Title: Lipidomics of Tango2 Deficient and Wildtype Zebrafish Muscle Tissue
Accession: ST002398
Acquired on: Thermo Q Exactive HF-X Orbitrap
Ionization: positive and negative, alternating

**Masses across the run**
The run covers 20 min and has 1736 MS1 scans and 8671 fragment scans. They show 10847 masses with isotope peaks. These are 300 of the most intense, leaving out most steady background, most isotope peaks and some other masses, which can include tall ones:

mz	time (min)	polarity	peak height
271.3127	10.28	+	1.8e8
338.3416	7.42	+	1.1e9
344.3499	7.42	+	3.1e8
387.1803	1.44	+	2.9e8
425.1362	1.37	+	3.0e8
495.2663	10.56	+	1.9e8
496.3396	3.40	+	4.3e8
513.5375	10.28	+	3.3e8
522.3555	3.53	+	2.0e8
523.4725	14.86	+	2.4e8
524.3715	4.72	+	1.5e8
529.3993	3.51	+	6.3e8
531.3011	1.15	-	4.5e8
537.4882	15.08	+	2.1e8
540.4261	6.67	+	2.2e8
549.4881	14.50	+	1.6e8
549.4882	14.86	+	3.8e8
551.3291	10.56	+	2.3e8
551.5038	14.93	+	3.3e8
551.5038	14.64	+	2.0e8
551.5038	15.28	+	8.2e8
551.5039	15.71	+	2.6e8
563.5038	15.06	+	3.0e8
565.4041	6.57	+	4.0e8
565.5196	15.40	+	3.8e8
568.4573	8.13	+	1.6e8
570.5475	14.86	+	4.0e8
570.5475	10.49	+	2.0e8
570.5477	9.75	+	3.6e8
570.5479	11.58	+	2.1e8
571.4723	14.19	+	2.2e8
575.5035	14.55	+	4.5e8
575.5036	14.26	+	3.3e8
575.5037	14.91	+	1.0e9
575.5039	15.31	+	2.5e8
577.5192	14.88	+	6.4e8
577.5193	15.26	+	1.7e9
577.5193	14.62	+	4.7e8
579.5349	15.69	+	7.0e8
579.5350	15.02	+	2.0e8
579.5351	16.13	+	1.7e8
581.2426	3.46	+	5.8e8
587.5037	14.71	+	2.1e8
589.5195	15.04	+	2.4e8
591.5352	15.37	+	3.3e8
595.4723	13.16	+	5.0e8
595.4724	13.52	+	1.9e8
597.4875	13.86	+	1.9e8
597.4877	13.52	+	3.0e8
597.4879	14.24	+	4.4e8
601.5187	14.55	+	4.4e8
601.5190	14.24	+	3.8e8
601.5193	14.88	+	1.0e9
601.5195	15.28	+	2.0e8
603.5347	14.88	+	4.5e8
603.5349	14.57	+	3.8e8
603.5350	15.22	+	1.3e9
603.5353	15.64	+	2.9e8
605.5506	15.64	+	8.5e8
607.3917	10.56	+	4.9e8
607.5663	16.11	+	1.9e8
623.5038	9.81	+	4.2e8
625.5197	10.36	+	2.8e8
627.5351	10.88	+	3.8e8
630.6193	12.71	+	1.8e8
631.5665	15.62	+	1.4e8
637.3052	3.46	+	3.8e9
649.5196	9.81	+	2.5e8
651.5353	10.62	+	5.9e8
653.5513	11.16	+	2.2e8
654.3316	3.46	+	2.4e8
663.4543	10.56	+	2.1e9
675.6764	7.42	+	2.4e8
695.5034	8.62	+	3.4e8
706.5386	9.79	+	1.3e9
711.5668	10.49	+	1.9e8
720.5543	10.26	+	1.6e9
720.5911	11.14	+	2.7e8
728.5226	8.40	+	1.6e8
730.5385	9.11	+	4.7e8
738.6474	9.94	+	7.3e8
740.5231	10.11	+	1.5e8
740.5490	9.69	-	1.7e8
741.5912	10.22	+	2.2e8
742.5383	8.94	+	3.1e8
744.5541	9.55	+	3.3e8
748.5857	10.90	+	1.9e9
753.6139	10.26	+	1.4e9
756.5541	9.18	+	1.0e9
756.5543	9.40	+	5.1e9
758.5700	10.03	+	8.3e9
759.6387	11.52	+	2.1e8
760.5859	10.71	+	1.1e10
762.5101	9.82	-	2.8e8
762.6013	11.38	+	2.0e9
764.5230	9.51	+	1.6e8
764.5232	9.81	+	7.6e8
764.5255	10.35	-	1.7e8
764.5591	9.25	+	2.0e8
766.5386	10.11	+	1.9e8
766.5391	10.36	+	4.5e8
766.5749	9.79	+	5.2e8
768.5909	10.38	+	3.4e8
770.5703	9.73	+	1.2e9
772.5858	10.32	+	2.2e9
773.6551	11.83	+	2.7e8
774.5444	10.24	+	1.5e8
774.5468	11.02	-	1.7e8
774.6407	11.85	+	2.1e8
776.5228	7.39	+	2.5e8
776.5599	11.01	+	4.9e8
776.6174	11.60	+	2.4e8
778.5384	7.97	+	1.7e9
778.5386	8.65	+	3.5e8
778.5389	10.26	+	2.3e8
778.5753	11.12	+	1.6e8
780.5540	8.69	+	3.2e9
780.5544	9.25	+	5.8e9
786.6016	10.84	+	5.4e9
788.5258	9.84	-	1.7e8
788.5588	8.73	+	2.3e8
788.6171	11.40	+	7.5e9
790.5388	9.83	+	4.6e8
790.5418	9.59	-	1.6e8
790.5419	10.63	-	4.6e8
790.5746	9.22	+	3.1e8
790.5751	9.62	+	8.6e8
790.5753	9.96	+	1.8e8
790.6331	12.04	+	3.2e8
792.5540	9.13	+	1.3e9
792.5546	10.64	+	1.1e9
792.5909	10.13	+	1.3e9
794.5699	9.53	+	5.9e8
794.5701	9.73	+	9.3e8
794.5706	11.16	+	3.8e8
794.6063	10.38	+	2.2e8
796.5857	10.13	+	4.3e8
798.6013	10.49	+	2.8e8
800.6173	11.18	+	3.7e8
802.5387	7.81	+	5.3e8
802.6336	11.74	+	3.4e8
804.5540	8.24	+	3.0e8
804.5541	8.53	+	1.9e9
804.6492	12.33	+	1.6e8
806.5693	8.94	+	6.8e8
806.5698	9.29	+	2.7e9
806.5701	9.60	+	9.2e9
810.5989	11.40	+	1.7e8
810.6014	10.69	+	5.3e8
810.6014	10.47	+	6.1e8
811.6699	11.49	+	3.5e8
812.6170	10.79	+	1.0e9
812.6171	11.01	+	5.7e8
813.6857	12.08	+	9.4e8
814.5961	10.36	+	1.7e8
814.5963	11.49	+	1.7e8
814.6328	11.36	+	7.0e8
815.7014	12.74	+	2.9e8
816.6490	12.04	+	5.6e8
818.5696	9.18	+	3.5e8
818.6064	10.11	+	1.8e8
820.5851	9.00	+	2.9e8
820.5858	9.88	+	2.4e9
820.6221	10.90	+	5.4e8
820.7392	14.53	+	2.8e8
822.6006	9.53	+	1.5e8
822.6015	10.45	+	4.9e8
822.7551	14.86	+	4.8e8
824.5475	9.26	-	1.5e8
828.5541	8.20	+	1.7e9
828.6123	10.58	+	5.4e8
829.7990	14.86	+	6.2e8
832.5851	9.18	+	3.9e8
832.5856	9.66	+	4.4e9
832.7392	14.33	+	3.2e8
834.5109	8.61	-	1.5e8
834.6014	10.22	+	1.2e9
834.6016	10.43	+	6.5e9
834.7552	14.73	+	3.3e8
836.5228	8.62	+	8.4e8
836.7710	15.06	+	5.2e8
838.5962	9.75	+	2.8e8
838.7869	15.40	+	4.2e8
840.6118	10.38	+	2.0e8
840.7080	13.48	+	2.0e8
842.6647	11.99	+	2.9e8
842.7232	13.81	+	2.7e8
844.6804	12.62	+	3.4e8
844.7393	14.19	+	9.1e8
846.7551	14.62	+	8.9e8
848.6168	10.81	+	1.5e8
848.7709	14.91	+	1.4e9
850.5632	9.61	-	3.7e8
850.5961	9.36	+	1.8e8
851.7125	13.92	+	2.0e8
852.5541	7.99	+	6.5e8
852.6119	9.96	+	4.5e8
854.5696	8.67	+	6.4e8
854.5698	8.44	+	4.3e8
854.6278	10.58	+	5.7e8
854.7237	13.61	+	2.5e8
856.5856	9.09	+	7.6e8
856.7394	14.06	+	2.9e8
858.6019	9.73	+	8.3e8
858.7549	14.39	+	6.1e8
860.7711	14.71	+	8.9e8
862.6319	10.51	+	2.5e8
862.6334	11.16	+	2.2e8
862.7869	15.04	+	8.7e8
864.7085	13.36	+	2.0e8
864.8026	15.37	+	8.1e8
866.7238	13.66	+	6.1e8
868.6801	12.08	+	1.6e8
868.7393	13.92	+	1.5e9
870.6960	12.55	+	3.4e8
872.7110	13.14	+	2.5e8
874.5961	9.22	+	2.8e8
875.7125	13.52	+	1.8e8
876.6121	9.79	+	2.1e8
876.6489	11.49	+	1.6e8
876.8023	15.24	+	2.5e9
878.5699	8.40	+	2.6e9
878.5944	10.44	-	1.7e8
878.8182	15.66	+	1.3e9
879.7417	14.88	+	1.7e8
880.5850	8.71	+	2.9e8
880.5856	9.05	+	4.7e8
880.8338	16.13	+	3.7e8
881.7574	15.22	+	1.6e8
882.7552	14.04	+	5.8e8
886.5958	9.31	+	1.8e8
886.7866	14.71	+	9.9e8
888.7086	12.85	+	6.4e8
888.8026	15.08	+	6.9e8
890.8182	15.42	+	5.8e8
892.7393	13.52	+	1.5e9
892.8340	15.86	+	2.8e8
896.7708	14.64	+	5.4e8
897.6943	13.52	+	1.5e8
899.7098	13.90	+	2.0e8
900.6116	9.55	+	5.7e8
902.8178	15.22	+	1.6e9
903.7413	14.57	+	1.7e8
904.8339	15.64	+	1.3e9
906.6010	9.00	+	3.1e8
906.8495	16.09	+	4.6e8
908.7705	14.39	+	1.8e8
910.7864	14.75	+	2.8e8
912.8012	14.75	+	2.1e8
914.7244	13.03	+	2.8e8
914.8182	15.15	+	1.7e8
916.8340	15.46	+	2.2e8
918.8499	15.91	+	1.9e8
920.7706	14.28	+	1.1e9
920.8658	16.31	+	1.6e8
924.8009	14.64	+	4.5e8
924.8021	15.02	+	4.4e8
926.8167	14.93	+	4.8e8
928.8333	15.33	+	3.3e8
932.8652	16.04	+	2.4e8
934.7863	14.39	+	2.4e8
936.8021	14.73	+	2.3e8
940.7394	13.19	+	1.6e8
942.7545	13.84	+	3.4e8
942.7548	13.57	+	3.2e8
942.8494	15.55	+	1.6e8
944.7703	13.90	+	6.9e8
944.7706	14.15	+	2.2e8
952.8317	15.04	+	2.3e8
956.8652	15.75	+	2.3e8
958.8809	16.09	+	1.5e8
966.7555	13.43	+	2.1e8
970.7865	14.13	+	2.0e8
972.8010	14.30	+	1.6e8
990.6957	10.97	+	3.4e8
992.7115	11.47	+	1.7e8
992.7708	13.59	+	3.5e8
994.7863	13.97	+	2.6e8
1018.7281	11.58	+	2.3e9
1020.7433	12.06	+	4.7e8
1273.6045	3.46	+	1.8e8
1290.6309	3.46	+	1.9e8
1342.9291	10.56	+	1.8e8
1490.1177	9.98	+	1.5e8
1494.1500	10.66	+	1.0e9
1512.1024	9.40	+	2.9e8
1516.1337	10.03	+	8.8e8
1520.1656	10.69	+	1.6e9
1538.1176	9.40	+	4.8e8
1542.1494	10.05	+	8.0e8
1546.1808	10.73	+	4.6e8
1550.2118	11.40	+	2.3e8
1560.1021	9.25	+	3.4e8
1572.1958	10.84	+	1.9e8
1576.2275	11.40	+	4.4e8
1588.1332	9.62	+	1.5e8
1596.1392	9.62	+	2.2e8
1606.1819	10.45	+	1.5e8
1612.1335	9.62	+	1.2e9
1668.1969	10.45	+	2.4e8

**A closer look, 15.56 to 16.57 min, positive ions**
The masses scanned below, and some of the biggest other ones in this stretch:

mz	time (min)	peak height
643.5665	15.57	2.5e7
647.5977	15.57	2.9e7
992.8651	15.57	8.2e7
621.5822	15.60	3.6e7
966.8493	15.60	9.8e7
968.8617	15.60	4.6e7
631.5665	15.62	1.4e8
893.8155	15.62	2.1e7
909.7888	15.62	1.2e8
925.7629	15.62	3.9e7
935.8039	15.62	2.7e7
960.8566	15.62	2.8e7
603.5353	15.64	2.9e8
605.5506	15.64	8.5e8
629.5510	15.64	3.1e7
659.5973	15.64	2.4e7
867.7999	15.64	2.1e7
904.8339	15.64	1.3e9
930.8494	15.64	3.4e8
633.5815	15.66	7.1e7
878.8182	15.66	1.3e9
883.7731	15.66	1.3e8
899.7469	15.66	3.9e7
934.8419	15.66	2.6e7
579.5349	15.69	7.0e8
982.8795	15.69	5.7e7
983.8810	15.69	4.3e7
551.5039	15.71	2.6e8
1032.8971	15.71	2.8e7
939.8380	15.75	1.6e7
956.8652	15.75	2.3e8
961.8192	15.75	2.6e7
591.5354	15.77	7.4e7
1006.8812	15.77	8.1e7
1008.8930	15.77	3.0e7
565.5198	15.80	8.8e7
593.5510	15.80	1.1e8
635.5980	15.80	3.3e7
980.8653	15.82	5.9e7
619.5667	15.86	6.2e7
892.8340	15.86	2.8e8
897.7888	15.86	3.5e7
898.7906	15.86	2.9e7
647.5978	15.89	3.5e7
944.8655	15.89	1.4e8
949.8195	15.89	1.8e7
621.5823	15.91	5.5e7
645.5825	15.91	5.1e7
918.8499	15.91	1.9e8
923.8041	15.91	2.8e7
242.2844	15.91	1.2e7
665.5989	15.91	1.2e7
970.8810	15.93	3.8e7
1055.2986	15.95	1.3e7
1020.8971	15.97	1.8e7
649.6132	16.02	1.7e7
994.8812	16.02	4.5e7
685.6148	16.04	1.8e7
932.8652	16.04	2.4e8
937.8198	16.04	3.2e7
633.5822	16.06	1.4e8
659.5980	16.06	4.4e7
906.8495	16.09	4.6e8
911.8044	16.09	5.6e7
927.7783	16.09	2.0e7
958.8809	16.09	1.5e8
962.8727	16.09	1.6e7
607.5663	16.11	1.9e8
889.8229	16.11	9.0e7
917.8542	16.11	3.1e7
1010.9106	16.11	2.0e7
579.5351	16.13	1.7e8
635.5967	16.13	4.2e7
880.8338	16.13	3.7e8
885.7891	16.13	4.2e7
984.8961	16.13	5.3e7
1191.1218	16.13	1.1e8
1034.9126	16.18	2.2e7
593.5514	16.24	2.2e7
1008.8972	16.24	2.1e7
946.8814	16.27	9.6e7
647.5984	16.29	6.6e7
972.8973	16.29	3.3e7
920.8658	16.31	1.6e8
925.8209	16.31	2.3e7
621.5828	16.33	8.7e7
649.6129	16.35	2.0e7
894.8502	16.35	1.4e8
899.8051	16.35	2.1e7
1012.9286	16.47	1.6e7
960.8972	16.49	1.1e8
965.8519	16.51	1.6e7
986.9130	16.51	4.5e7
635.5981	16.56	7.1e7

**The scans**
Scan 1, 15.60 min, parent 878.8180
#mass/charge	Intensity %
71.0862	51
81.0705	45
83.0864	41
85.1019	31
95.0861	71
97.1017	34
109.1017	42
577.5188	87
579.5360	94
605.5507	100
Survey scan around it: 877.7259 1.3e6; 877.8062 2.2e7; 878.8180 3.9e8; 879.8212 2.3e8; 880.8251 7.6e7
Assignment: triacylglycerol; TG 52:1; C55H104O6; [M+NH4]+. Sum composition; the individual chains are not resolved.
Peak assignments: 71.0862 = C5H11+; 81.0705 = C6H9+; 83.0864 = C6H11+; 85.1019 = C6H13+; 95.0861 = C7H11+; 97.1017 = C7H13+; 109.1017 = C8H13+; 577.5188 = C37H69O4+; 579.5360 = C37H71O4+; 605.5507 = C39H73O4+

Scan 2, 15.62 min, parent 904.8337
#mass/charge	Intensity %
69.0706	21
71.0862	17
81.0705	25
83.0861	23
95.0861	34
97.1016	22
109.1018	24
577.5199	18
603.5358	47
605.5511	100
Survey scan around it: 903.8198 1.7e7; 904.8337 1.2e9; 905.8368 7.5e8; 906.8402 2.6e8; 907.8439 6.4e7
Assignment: Level 3: TG 54:2 | C57H106O6 | [M+NH4]+. Only the total of carbons and double bonds is known.
Peak assignments: 69.0706 = C5H9+; 71.0862 = C5H11+; 81.0705 = C6H9+; 83.0861 = C6H11+; 95.0861 = C7H11+; 97.1016 = C7H13+; 109.1018 = C8H13+; 577.5199 = C37H69O4+; 603.5358 = C39H71O4+; 605.5511 = C39H73O4+

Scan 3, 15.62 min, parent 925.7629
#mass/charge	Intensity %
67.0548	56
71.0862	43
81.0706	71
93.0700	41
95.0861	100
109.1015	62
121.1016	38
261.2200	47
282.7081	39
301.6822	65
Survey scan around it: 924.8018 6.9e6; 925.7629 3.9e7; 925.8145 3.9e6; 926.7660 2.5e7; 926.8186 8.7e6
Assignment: Comes out with scan 2, and together they fit one molecule, C57H106O6, as [M+NH4]+ there and [M+K]+ here. The ion is then C57H106KO6+.
Peak assignments: 67.0548 = C5H7+; 71.0862 = C5H11+; 81.0706 = C6H9+; 93.0700 = C7H9+; 95.0861 = C7H11+; 109.1015 = C8H13+; 121.1016 = C9H13+

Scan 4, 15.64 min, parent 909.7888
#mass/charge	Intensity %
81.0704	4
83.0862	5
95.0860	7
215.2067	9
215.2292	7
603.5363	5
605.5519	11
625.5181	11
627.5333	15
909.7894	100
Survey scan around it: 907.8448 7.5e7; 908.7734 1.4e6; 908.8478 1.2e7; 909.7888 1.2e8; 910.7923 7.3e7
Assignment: Comes out with scan 2, and the two masses fit one molecule, C57H106O6, as [M+NH4]+ there and [M+Na]+ here. That would make the ion C57H106NaO6+.
Peak assignments: 81.0704 = C6H9+; 83.0862 = C6H11+; 95.0860 = C7H11+; 625.5181 = C39H70NaO4+; 627.5333 = C39H72NaO4+; 909.7894 = C57H106NaO6+ precursor

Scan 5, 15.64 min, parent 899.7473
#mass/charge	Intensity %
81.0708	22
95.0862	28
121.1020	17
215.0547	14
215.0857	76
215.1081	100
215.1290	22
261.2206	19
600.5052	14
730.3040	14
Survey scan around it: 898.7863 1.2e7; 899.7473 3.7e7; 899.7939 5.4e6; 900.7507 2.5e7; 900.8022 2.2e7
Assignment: Comes out with scan 1, and the two masses fit one molecule, C55H104O6, as [M+NH4]+ there and [M+K]+ here. That would make the ion C55H104KO6+.
Peak assignments: 81.0708 = C6H9+; 95.0862 = C7H11+; 121.1020 = C9H13+; 215.1081 = C14H15O2+; 215.1290 = C11H19O4+

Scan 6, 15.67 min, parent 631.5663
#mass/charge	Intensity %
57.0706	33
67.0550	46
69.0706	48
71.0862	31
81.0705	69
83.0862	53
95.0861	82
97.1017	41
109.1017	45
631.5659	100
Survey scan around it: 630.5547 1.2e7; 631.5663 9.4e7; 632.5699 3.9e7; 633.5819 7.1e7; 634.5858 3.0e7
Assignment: Ion formula C41H75O4+; adduct and structure open. (p = 0.99). Likely class: Glycerolipids.
Peak assignments: 57.0706 = C4H9+; 67.0550 = C5H7+; 69.0706 = C5H9+; 71.0862 = C5H11+; 81.0705 = C6H9+; 83.0862 = C6H11+; 95.0861 = C7H11+; 97.1017 = C7H13+; 109.1017 = C8H13+; 631.5659 = C41H75O4+ precursor

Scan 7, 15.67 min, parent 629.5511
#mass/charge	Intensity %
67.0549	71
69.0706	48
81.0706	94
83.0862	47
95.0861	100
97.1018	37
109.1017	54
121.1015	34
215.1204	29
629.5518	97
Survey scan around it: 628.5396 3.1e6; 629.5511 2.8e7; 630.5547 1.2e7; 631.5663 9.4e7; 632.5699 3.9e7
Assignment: Best ion formula, uncertain: C41H73O4+. (p = 0.74).
Peak assignments: 67.0549 = C5H7+; 69.0706 = C5H9+; 81.0706 = C6H9+; 83.0862 = C6H11+; 95.0861 = C7H11+; 97.1018 = C7H13+; 109.1017 = C8H13+; 121.1015 = C9H13+; 629.5518 = C41H73O4+ precursor

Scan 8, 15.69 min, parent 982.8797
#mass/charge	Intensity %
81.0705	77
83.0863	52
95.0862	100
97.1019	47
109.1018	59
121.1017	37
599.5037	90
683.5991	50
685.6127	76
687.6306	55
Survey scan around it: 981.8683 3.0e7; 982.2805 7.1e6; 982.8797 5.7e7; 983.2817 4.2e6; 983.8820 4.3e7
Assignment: Level 3: TG 60:5 | C63H112O6 | [M+NH4]+.
Peak assignments: 81.0705 = C6H9+; 83.0863 = C6H11+; 95.0862 = C7H11+; 97.1019 = C7H13+; 109.1018 = C8H13+; 121.1017 = C9H13+; 599.5037 = C39H67O4+; 683.5991 = C45H79O4+; 685.6127 = C45H81O4+; 687.6306 = C45H83O4+

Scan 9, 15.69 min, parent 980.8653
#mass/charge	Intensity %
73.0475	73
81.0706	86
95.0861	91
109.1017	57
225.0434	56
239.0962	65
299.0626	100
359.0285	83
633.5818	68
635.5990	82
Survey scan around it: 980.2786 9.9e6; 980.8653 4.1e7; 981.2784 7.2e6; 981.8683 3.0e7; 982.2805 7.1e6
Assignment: By mass alone: 109.1017 C8H13+, 95.0861 C7H11+, 81.0706 C6H9+. Formula: undetermined. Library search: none.

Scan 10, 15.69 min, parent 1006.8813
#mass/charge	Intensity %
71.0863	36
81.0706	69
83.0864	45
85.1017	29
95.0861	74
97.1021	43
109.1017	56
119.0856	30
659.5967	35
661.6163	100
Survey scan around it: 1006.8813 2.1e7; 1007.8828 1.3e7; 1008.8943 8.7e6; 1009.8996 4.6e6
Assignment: Best ion formula, uncertain: C65H116NO6+.
Peak assignments: 71.0863 = C5H11+; 81.0706 = C6H9+; 83.0864 = C6H11+; 85.1017 = C6H13+; 95.0861 = C7H11+; 97.1021 = C7H13+; 109.1017 = C8H13+; 119.0856 = C9H11+; 661.6163 = C43H81O4+

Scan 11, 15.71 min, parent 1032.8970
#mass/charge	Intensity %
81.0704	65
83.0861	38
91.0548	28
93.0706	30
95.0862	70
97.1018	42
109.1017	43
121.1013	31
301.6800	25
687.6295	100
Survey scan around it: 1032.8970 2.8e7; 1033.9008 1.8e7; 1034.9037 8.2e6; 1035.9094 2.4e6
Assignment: Best ion formula, uncertain: C67H118NO6+.
Peak assignments: 81.0704 = C6H9+; 83.0861 = C6H11+; 91.0548 = C7H7+; 93.0706 = C7H9+; 95.0862 = C7H11+; 97.1018 = C7H13+; 109.1017 = C8H13+; 121.1013 = C9H13+; 687.6295 = C45H83O4+

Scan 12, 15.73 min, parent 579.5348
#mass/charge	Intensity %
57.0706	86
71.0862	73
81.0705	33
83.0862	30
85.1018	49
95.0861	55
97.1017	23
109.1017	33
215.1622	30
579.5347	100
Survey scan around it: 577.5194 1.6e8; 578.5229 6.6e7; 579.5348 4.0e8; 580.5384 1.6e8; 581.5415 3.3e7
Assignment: Elutes with scan 1, which has this ion among its fragments, so it may be a piece formed before the scan. Without that clue: Ion formula C37H71O4+; adduct and structure open. (p = 1.00). Likely class: Glycerolipids.
Peak assignments: 57.0706 = C4H9+; 71.0862 = C5H11+; 81.0705 = C6H9+; 83.0862 = C6H11+; 85.1018 = C6H13+; 95.0861 = C7H11+; 97.1017 = C7H13+; 109.1017 = C8H13+; 579.5347 = C37H71O4+ precursor

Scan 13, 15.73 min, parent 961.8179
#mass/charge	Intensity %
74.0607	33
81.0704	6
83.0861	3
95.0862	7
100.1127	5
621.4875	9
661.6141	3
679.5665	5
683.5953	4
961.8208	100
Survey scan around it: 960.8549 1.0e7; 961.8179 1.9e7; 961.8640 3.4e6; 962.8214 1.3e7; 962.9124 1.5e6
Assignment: Ion formula C61H110NaO6+; adduct and structure open. This ion alone may not settle the call.

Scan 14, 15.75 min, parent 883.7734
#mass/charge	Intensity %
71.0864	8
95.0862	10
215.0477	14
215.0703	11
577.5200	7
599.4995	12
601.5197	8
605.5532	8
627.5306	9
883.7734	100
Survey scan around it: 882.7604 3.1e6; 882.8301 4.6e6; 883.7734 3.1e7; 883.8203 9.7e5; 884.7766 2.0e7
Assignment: Elutes with scan 1, and the two masses fit one molecule, C55H104O6, as [M+NH4]+ there and [M+Na]+ here. So this ion is probably C55H104NaO6+.
Peak assignments: 71.0864 = C5H11+; 95.0862 = C7H11+; 605.5532 = C39H73O4+; 883.7734 = C55H104NaO6+ precursor

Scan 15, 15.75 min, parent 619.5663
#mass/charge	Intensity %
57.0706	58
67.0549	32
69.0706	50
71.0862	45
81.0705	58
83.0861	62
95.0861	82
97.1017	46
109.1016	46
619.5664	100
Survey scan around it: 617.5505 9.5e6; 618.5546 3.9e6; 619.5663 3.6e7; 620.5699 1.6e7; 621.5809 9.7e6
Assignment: Ion formula C40H75O4+; adduct and structure open. (p = 0.96). Likely class: Glycerolipids.
Peak assignments: 57.0706 = C4H9+; 67.0549 = C5H7+; 69.0706 = C5H9+; 71.0862 = C5H11+; 81.0705 = C6H9+; 83.0861 = C6H11+; 95.0861 = C7H11+; 97.1017 = C7H13+; 109.1016 = C8H13+; 619.5664 = C40H75O4+ precursor

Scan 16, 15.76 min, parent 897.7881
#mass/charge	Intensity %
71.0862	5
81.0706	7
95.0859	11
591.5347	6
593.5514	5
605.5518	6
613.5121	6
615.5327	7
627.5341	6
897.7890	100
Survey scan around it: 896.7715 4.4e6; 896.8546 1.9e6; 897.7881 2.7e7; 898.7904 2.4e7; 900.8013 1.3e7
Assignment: Best ion formula, uncertain: C56H106NaO6+.
Peak assignments: 71.0862 = C5H11+; 81.0706 = C6H9+; 95.0859 = C7H11+; 615.5327 = C38H72NaO4+; 627.5341 = C39H72NaO4+; 897.7890 = C56H106NaO6+ precursor

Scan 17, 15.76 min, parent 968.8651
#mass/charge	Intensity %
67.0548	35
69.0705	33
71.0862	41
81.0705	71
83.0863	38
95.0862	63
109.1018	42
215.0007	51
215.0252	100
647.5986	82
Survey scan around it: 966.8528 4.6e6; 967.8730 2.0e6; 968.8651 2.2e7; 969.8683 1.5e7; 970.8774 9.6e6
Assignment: Ion formula C62H114NO6+; adduct and structure open. (p = 0.98). Likely class: Glycerolipids.
Peak assignments: 67.0548 = C5H7+; 69.0705 = C5H9+; 71.0862 = C5H11+; 81.0705 = C6H9+; 83.0863 = C6H11+; 95.0862 = C7H11+; 109.1018 = C8H13+; 647.5986 = C42H79O4+

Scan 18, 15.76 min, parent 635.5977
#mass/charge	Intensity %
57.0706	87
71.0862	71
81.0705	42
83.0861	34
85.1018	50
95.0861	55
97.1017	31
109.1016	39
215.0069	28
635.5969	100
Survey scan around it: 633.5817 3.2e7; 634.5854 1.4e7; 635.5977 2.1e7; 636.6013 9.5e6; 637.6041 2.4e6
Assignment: Best ion formula, uncertain: C41H79O4+. (p = 0.84).
Peak assignments: 57.0706 = C4H9+; 71.0862 = C5H11+; 81.0705 = C6H9+; 83.0861 = C6H11+; 85.1018 = C6H13+; 95.0861 = C7H11+; 97.1017 = C7H13+; 109.1016 = C8H13+; 635.5969 = C41H79O4+ precursor

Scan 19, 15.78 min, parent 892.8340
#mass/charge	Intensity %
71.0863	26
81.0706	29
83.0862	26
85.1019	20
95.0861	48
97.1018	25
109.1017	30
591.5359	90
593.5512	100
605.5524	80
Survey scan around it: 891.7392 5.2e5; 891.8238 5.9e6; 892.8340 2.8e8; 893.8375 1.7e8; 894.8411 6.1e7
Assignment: [M+NH4]+ of TG 53:1, C56H106O6 (rule-based lipid annotation). Sum composition; the individual chains are not resolved.
Peak assignments: 71.0863 = C5H11+; 81.0706 = C6H9+; 83.0862 = C6H11+; 85.1019 = C6H13+; 95.0861 = C7H11+; 97.1018 = C7H13+; 109.1017 = C8H13+; 591.5359 = C38H71O4+; 593.5512 = C38H73O4+; 605.5524 = C39H73O4+

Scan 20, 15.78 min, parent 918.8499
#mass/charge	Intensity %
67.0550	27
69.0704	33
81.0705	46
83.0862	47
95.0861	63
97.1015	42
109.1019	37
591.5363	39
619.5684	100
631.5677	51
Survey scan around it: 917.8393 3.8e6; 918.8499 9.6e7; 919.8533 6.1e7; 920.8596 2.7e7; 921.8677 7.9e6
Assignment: [M+NH4]+ of TG 55:2, C58H108O6 (rule-based lipid annotation).
Peak assignments: 67.0550 = C5H7+; 69.0704 = C5H9+; 81.0705 = C6H9+; 83.0862 = C6H11+; 95.0861 = C7H11+; 97.1015 = C7H13+; 109.1019 = C8H13+; 591.5363 = C38H71O4+; 619.5684 = C40H75O4+; 631.5677 = C41H75O4+

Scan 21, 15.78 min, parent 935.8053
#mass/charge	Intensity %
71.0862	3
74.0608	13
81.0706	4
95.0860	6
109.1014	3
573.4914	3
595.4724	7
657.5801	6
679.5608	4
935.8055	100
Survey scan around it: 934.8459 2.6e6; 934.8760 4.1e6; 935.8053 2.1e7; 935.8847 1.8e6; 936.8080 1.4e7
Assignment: Ion formula C59H108NaO6+; adduct and structure open. (p = 0.97).
Peak assignments: 71.0862 = C5H11+; 81.0706 = C6H9+; 95.0860 = C7H11+; 109.1014 = C8H13+; 573.4914 = C37H65O4+; 595.4724 = C37H64NaO4+; 657.5801 = C41H78NaO4+; 935.8055 = C59H108NaO6+ precursor

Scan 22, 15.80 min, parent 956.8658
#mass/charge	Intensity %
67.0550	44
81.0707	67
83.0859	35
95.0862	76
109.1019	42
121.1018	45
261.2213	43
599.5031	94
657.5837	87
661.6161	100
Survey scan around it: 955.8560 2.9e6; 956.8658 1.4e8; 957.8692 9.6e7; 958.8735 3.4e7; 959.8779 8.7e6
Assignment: Elutes with scan 13, and together they fit one molecule, C61H110O6, as [M+Na]+ there and [M+NH4]+ here. triacylglycerol; TG 58:4; C61H110O6; [M+NH4]+.
Peak assignments: 67.0550 = C5H7+; 81.0707 = C6H9+; 83.0859 = C6H11+; 95.0862 = C7H11+; 109.1019 = C8H13+; 121.1018 = C9H13+; 261.2213 = C18H29O+; 599.5031 = C39H67O4+; 657.5837 = C43H77O4+; 661.6161 = C43H81O4+

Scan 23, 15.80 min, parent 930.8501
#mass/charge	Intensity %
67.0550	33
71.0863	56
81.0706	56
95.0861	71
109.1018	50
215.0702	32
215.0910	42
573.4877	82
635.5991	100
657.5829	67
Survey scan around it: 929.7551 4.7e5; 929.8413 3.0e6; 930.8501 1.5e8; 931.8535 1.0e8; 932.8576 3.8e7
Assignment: Lipid: TG 56:3 (C59H108O6, [M+NH4]+).
Peak assignments: 67.0550 = C5H7+; 71.0863 = C5H11+; 81.0706 = C6H9+; 95.0861 = C7H11+; 109.1018 = C8H13+; 215.0702 = C13H11O3+; 573.4877 = C37H65O4+; 635.5991 = C41H79O4+; 657.5829 = C43H77O4+

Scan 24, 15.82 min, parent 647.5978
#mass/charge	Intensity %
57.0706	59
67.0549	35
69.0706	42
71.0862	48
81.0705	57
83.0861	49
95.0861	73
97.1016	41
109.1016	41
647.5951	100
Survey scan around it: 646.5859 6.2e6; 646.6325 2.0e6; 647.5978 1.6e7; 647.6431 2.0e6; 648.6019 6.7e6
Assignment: By mass alone: 109.1016 C8H13+, 97.1016 C7H13+, 95.0861 C7H11+, 83.0861 C6H11+, 81.0705 C6H9+, 71.0862 C5H11+, 69.0706 C5H9+, 67.0549 C5H7+, 57.0706 C4H9+. Formula: undetermined. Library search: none.

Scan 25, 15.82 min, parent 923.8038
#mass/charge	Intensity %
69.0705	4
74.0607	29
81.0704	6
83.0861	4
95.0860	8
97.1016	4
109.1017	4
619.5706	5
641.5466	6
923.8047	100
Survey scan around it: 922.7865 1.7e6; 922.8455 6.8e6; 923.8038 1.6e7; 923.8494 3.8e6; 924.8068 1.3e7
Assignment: Elutes with scan 20, and the two masses fit one molecule, C58H108O6, as [M+NH4]+ there and [M+Na]+ here. So this ion is probably C58H108NaO6+.
Peak assignments: 69.0705 = C5H9+; 81.0704 = C6H9+; 83.0861 = C6H11+; 95.0860 = C7H11+; 97.1016 = C7H13+; 109.1017 = C8H13+; 619.5706 = C40H75O4+; 923.8047 = C58H108NaO6+ precursor

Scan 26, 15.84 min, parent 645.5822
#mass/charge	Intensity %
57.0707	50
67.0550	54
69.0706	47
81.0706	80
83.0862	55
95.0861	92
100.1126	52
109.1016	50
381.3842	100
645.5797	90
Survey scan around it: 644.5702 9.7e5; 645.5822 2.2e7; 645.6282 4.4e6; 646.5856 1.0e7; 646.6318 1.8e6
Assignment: By mass alone: 109.1016 C8H13+, 100.1126 C6H14N+, 95.0861 C7H11+, 83.0862 C6H11+, 81.0706 C6H9+, 69.0706 C5H9+, 67.0550 C5H7+, 57.0707 C4H9+. Formula: undetermined. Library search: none.

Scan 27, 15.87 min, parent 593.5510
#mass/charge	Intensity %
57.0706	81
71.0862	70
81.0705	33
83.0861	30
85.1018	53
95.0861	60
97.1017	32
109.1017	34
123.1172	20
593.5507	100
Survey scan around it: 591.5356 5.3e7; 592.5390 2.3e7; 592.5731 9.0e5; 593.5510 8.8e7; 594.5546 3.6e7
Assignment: Best ion formula, uncertain: C38H73O4+.
Peak assignments: 57.0706 = C4H9+; 71.0862 = C5H11+; 81.0705 = C6H9+; 83.0861 = C6H11+; 85.1018 = C6H13+; 95.0861 = C7H11+; 97.1017 = C7H13+; 109.1017 = C8H13+; 123.1172 = C9H15+; 593.5507 = C38H73O4+ precursor

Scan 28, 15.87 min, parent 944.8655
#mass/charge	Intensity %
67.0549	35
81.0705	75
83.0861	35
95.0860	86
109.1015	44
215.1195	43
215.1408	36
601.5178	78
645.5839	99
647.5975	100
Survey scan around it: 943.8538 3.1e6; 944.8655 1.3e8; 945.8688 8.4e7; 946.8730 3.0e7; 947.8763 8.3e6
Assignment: triacylglycerol; TG 57:3; C60H110O6; [M+NH4]+. Only the total of carbons and double bonds is known.
Peak assignments: 67.0549 = C5H7+; 81.0705 = C6H9+; 83.0861 = C6H11+; 95.0860 = C7H11+; 109.1015 = C8H13+; 645.5839 = C42H77O4+; 647.5975 = C42H79O4+

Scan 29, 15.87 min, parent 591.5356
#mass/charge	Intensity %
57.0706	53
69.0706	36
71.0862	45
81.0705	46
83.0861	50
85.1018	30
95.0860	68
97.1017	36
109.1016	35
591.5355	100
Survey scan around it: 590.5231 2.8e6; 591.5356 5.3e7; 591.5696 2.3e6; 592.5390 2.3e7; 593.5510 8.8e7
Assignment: Ion formula C38H71O4+; adduct and structure open. (p = 1.00). Likely class: Glycerolipids.
Peak assignments: 57.0706 = C4H9+; 69.0706 = C5H9+; 71.0862 = C5H11+; 81.0705 = C6H9+; 83.0861 = C6H11+; 85.1018 = C6H13+; 95.0860 = C7H11+; 97.1017 = C7H13+; 109.1016 = C8H13+; 591.5355 = C38H71O4+ precursor

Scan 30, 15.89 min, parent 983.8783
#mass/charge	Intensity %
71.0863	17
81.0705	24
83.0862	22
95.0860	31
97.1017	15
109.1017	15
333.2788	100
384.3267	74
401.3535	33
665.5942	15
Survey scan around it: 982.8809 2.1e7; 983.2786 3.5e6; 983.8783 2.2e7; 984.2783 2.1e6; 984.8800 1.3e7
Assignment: By mass alone: 109.1017 C8H13+, 97.1017 C7H13+, 95.0860 C7H11+, 83.0862 C6H11+, 81.0705 C6H9+, 71.0863 C5H11+. Formula: undetermined. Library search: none.

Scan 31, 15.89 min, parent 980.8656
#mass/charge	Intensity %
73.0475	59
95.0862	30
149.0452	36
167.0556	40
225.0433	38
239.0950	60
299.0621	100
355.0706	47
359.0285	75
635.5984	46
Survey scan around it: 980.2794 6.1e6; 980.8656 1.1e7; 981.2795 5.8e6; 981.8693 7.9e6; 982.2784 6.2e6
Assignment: By mass alone: 149.0452 C5H9O5+, 95.0862 C7H11+. Formula: undetermined. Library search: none. The spectrum may be mixed.

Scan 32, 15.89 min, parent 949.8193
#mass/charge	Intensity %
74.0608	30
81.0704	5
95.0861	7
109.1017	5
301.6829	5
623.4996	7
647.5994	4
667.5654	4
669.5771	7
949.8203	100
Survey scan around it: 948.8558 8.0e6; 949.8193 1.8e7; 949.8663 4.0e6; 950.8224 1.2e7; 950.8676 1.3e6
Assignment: Appears at about the same time as scan 28, and the two masses fit one molecule, C60H110O6, as [M+NH4]+ there and [M+Na]+ here. So this ion is probably C60H110NaO6+.

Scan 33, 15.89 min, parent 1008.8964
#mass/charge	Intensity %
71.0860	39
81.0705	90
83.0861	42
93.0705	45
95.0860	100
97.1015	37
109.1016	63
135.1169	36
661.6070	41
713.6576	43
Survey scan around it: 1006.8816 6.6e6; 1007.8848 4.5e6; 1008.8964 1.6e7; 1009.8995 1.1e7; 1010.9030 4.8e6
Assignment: Ion formula C65H118NO6+; adduct and structure open. (p = 0.99). Likely class: Glycerolipids.
Peak assignments: 71.0860 = C5H11+; 81.0705 = C6H9+; 83.0861 = C6H11+; 93.0705 = C7H9+; 95.0860 = C7H11+; 97.1015 = C7H13+; 109.1016 = C8H13+; 135.1169 = C10H15+

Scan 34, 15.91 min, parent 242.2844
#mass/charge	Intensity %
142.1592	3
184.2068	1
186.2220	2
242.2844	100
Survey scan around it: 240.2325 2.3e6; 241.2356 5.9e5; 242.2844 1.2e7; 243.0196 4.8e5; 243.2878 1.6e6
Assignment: [M]+ of C16H36N; probably Tetrabutylammonium, CCCC[N+](CCCC)(CCCC)CCCC or a near isomer. (p = 0.88). Likely class: Organonitrogen compounds.
Peak assignments: 142.1592 = C9H20N+; 184.2068 = C12H26N+ (loss of C4H10); 186.2220 = C12H28N+ (loss of C4H8); 242.2844 = C16H36N+ precursor
Chance of each structure for C16H36N [M]+: Tetrabutylammonium, CCCC[N+](CCCC)(CCCC)CCCC, p=0.48; other, p=0.52

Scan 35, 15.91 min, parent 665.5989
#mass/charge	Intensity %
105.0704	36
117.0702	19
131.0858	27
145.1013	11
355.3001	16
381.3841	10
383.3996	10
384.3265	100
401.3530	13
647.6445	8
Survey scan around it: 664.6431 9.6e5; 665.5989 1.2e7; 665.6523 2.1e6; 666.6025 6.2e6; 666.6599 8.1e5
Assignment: Best ion formula, uncertain: C44H77N2O2+. (p = 0.53).
Peak assignments: 105.0704 = C8H9+; 117.0702 = C9H9+; 131.0858 = C10H11+; 145.1013 = C11H13+; 355.3001 = C25H39O+; 381.3841 = C24H49N2O+; 383.3996 = C24H51N2O+; 384.3265 = C26H42NO+; 401.3530 = C26H45N2O+
Chance of each structure for C44H76N2O2 [M+H]+: CCCCCCCCC=CCCCCCCCC(=O)NCc1cccc(CNC(=O)CCCCCCCC=CCCCCCCCC)c1, p=0.08; CCCCCCCCC=CCCCCCCCC(=O)NCc1ccc(CNC(=O)CCCCCCCC=CCCCCCCCC)cc1, p=0.05; other, p=0.87

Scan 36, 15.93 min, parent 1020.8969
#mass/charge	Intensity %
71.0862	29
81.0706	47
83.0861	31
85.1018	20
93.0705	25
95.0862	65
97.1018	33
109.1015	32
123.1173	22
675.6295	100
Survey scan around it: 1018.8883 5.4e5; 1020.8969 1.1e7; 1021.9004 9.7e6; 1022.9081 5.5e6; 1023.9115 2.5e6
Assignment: Likely formula C66H114O6 ([M+NH4]+, ion C66H118NO6+). (p = 0.97).
Peak assignments: 71.0862 = C5H11+; 81.0706 = C6H9+; 83.0861 = C6H11+; 85.1018 = C6H13+; 93.0705 = C7H9+; 95.0862 = C7H11+; 97.1018 = C7H13+; 109.1015 = C8H13+; 123.1173 = C9H15+; 675.6295 = C44H83O4+

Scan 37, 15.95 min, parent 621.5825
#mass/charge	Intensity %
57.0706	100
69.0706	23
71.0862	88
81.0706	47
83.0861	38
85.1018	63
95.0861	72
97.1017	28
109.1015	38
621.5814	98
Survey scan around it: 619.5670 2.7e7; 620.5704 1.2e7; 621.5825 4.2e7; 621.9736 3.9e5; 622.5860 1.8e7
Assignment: Ion formula C40H77O4+; adduct and structure open. (p = 1.00). Likely class: Glycerolipids.
Peak assignments: 57.0706 = C4H9+; 69.0706 = C5H9+; 71.0862 = C5H11+; 81.0706 = C6H9+; 83.0861 = C6H11+; 85.1018 = C6H13+; 95.0861 = C7H11+; 97.1017 = C7H13+; 109.1015 = C8H13+; 621.5814 = C40H77O4+ precursor

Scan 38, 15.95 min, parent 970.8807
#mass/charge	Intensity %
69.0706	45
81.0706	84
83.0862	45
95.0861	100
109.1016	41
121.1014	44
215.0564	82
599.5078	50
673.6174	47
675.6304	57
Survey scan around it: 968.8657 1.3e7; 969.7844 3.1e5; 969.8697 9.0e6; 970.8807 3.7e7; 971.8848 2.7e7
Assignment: Lipid: TG 59:4 (C62H112O6, [M+NH4]+).
Peak assignments: 69.0706 = C5H9+; 81.0706 = C6H9+; 83.0862 = C6H11+; 95.0861 = C7H11+; 109.1016 = C8H13+; 121.1014 = C9H13+; 215.0564 = C9H11O6+; 599.5078 = C39H67O4+; 673.6174 = C44H81O4+; 675.6304 = C44H83O4+

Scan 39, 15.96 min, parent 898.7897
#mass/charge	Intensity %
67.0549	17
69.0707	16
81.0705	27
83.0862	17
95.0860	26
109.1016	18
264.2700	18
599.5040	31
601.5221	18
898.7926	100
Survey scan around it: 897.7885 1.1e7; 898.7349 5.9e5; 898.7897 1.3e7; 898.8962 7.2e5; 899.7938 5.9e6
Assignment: Ion formula C57H104NO6+; adduct and structure open. (p = 1.00). Likely class: Glycerolipids.
Peak assignments: 67.0549 = C5H7+; 69.0707 = C5H9+; 81.0705 = C6H9+; 83.0862 = C6H11+; 95.0860 = C7H11+; 109.1016 = C8H13+; 264.2700 = C18H34N+; 599.5040 = C39H67O4+; 601.5221 = C39H69O4+; 898.7926 = C57H104NO6+ precursor

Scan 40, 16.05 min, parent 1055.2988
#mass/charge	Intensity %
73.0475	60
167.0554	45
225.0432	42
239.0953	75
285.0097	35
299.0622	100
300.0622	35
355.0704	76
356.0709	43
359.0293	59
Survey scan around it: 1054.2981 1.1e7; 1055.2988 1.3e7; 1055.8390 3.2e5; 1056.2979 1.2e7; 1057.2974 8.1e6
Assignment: Formula: undetermined. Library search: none.

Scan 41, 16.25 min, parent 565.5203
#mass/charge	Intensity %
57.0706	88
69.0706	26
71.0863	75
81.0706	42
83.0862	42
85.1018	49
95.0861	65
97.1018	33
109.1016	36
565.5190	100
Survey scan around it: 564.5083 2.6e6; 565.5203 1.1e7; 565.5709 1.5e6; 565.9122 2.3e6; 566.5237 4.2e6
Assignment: Best ion formula, uncertain: C36H69O4+.
Peak assignments: 57.0706 = C4H9+; 69.0706 = C5H9+; 71.0863 = C5H11+; 81.0706 = C6H9+; 83.0862 = C6H11+; 85.1018 = C6H13+; 95.0861 = C7H11+; 97.1018 = C7H13+; 109.1016 = C8H13+; 565.5190 = C36H69O4+ precursor

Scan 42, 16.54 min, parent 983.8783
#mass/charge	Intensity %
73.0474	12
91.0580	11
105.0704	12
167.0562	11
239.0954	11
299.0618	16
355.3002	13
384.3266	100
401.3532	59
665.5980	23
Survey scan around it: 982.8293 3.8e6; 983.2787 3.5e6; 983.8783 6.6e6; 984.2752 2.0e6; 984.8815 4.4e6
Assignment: By mass alone: 105.0704 C8H9+. Formula: undetermined. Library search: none. The spectrum may be mixed.

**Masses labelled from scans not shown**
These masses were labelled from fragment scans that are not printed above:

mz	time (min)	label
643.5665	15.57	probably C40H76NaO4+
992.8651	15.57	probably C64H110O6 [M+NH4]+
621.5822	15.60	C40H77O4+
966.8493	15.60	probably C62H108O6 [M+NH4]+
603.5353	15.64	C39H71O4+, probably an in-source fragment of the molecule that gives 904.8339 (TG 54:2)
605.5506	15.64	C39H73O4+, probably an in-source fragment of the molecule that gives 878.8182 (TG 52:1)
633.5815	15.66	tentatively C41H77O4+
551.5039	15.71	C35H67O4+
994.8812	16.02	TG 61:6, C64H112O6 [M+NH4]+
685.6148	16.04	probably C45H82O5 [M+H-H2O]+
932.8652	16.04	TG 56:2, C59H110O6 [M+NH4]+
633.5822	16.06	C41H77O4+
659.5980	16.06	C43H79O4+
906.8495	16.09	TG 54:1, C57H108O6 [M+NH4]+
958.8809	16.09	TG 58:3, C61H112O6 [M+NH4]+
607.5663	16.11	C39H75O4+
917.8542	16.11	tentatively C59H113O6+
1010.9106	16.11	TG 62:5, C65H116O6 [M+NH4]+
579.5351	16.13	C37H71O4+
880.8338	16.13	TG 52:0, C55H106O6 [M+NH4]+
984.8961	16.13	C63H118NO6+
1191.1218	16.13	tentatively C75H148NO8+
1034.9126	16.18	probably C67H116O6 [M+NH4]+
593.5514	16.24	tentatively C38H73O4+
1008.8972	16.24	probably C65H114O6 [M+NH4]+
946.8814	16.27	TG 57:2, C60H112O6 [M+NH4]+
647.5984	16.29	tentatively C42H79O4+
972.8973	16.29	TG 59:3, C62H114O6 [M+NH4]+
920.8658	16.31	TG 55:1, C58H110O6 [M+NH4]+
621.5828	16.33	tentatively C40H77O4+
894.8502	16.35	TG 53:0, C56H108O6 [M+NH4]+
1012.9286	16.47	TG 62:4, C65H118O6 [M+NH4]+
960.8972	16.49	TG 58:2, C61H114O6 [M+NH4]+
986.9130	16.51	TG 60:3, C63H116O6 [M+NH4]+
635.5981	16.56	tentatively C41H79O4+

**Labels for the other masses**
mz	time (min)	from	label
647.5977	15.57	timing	probably an in-source fragment of the molecule that gives 968.8617 (C62H114NO6+)
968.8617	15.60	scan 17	C62H114NO6+
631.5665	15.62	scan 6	C41H75O4+
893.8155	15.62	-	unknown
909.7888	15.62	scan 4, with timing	probably [M+Na]+ of the molecule that gives 904.8339 (TG 54:2)
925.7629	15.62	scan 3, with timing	probably [M+K]+ of the molecule that gives 904.8339 (TG 54:2)
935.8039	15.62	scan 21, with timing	probably [M+Na]+ of the molecule that gives 930.8494 (TG 56:3)
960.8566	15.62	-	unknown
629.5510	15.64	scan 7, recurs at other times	tentatively C41H73O4+ (perhaps background, or a peak's tail)
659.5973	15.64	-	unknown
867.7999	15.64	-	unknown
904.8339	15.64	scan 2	TG 54:2, C57H106O6 [M+NH4]+
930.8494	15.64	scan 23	TG 56:3, C59H108O6 [M+NH4]+
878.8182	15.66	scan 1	TG 52:1, C55H104O6 [M+NH4]+
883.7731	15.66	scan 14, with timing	probably [M+Na]+ of the molecule that gives 878.8182 (TG 52:1)
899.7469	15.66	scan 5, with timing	probably [M+K]+ of the molecule that gives 878.8182 (TG 52:1)
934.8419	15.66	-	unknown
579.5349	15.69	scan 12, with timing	C37H71O4+, probably an in-source fragment of the molecule that gives 878.8182 (TG 52:1)
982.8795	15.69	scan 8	TG 60:5, C63H112O6 [M+NH4]+
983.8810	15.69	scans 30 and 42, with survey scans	probably an isotope peak of 982.8795
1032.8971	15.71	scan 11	tentatively C67H118NO6+
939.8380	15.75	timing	probably [M+H]+ of the molecule that gives 956.8652 (TG 58:4)
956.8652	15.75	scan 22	TG 58:4, C61H110O6 [M+NH4]+
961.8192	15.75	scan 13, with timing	probably [M+Na]+ of the molecule that gives 956.8652 (TG 58:4)
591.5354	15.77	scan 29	C38H71O4+
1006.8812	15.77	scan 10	tentatively C65H116NO6+
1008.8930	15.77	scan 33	C65H118NO6+
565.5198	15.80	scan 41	tentatively C36H69O4+
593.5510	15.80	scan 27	tentatively C38H73O4+
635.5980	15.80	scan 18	tentatively C41H79O4+
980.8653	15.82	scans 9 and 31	unknown
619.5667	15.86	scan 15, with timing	C40H75O4+, probably an in-source fragment of the molecule that gives 918.8499 (TG 55:2)
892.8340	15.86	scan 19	TG 53:1, C56H106O6 [M+NH4]+
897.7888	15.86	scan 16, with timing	probably [M+Na]+ of the molecule that gives 892.8340 (TG 53:1)
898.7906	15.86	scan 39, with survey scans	probably an isotope peak of 897.7888, and not the ion that its scan alone suggests
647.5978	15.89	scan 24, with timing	probably an in-source fragment of the molecule that gives 944.8655 (TG 57:3)
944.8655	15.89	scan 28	TG 57:3, C60H110O6 [M+NH4]+
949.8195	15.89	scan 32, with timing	probably [M+Na]+ of the molecule that gives 944.8655 (TG 57:3)
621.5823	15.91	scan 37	C40H77O4+
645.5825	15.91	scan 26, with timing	probably an in-source fragment of the molecule that gives 944.8655 (TG 57:3)
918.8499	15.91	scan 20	TG 55:2, C58H108O6 [M+NH4]+
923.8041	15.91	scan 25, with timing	probably [M+Na]+ of the molecule that gives 918.8499 (TG 55:2)
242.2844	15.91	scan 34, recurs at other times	likely Tetrabutylammonium or an isomer, C16H36N [M]+, usually a lab contaminant (perhaps background, or a peak's tail)
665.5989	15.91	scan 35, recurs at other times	tentatively C44H77N2O2+ (perhaps background, or a peak's tail)
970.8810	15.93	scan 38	TG 59:4, C62H112O6 [M+NH4]+
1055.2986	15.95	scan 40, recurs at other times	unknown (perhaps background, or a peak's tail)
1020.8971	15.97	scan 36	probably C66H114O6 [M+NH4]+
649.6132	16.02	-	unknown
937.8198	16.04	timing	probably [M+Na]+ of the molecule that gives 932.8652 (TG 56:2)
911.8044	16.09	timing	probably [M+Na]+ of the molecule that gives 906.8495 (TG 54:1)
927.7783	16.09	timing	probably [M+K]+ of the molecule that gives 906.8495 (TG 54:1)
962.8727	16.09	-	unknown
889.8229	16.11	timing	probably [M+H]+ of the molecule that gives 906.8495 (TG 54:1)
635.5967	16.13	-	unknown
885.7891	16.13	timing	probably [M+Na]+ of the molecule that gives 880.8338 (TG 52:0)
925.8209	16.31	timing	probably [M+Na]+ of the molecule that gives 920.8658 (TG 55:1)
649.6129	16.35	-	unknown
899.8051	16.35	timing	probably [M+Na]+ of the molecule that gives 894.8502 (TG 53:0)
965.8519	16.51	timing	probably [M+Na]+ of the molecule that gives 960.8972 (TG 58:2)

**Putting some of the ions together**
- At 15.64 min, 4 masses probably come from one molecule, TG 54:2 (C57H106O6): 904.8339 [M+NH4]+, 909.7888 [M+Na]+, 925.7629 [M+K]+ and 603.5353 fragment.
- At 15.64 min, 2 masses probably come from one molecule, TG 56:3 (C59H108O6): 930.8494 [M+NH4]+ and 935.8039 [M+Na]+.
- At 15.66 min, 5 masses probably come from one molecule, TG 52:1 (C55H104O6): 878.8182 [M+NH4]+, 883.7731 [M+Na]+, 899.7469 [M+K]+, 579.5349 fragment and 605.5506 fragment.
- At 15.75 min, 3 masses probably come from one molecule, TG 58:4 (C61H110O6): 956.8652 [M+NH4]+, 939.8380 [M+H]+ and 961.8192 [M+Na]+.
- At 15.86 min, 2 masses probably come from one molecule, TG 53:1 (C56H106O6): 892.8340 [M+NH4]+ and 897.7888 [M+Na]+.
- At 15.89 min, 4 masses probably come from one molecule, TG 57:3 (C60H110O6): 944.8655 [M+NH4]+, 949.8195 [M+Na]+, 645.5825 fragment and 647.5978 fragment.
- At 15.91 min, 3 masses probably come from one molecule, TG 55:2 (C58H108O6): 918.8499 [M+NH4]+, 923.8041 [M+Na]+ and 619.5667 fragment.
- At 16.04 min, 2 masses probably come from one molecule, TG 56:2 (C59H110O6): 932.8652 [M+NH4]+ and 937.8198 [M+Na]+.
- At 16.09 min, 4 masses probably come from one molecule, TG 54:1 (C57H108O6): 906.8495 [M+NH4]+, 889.8229 [M+H]+, 911.8044 [M+Na]+ and 927.7783 [M+K]+.
- At 16.13 min, 2 masses probably come from one molecule, TG 52:0 (C55H106O6): 880.8338 [M+NH4]+ and 885.7891 [M+Na]+.
- At 16.31 min, 2 masses probably come from one molecule, TG 55:1 (C58H110O6): 920.8658 [M+NH4]+ and 925.8209 [M+Na]+.
- At 16.35 min, 2 masses probably come from one molecule, TG 53:0 (C56H108O6): 894.8502 [M+NH4]+ and 899.8051 [M+Na]+.
- At 16.49 min, 2 masses probably come from one molecule, TG 58:2 (C61H114O6): 960.8972 [M+NH4]+ and 965.8519 [M+Na]+.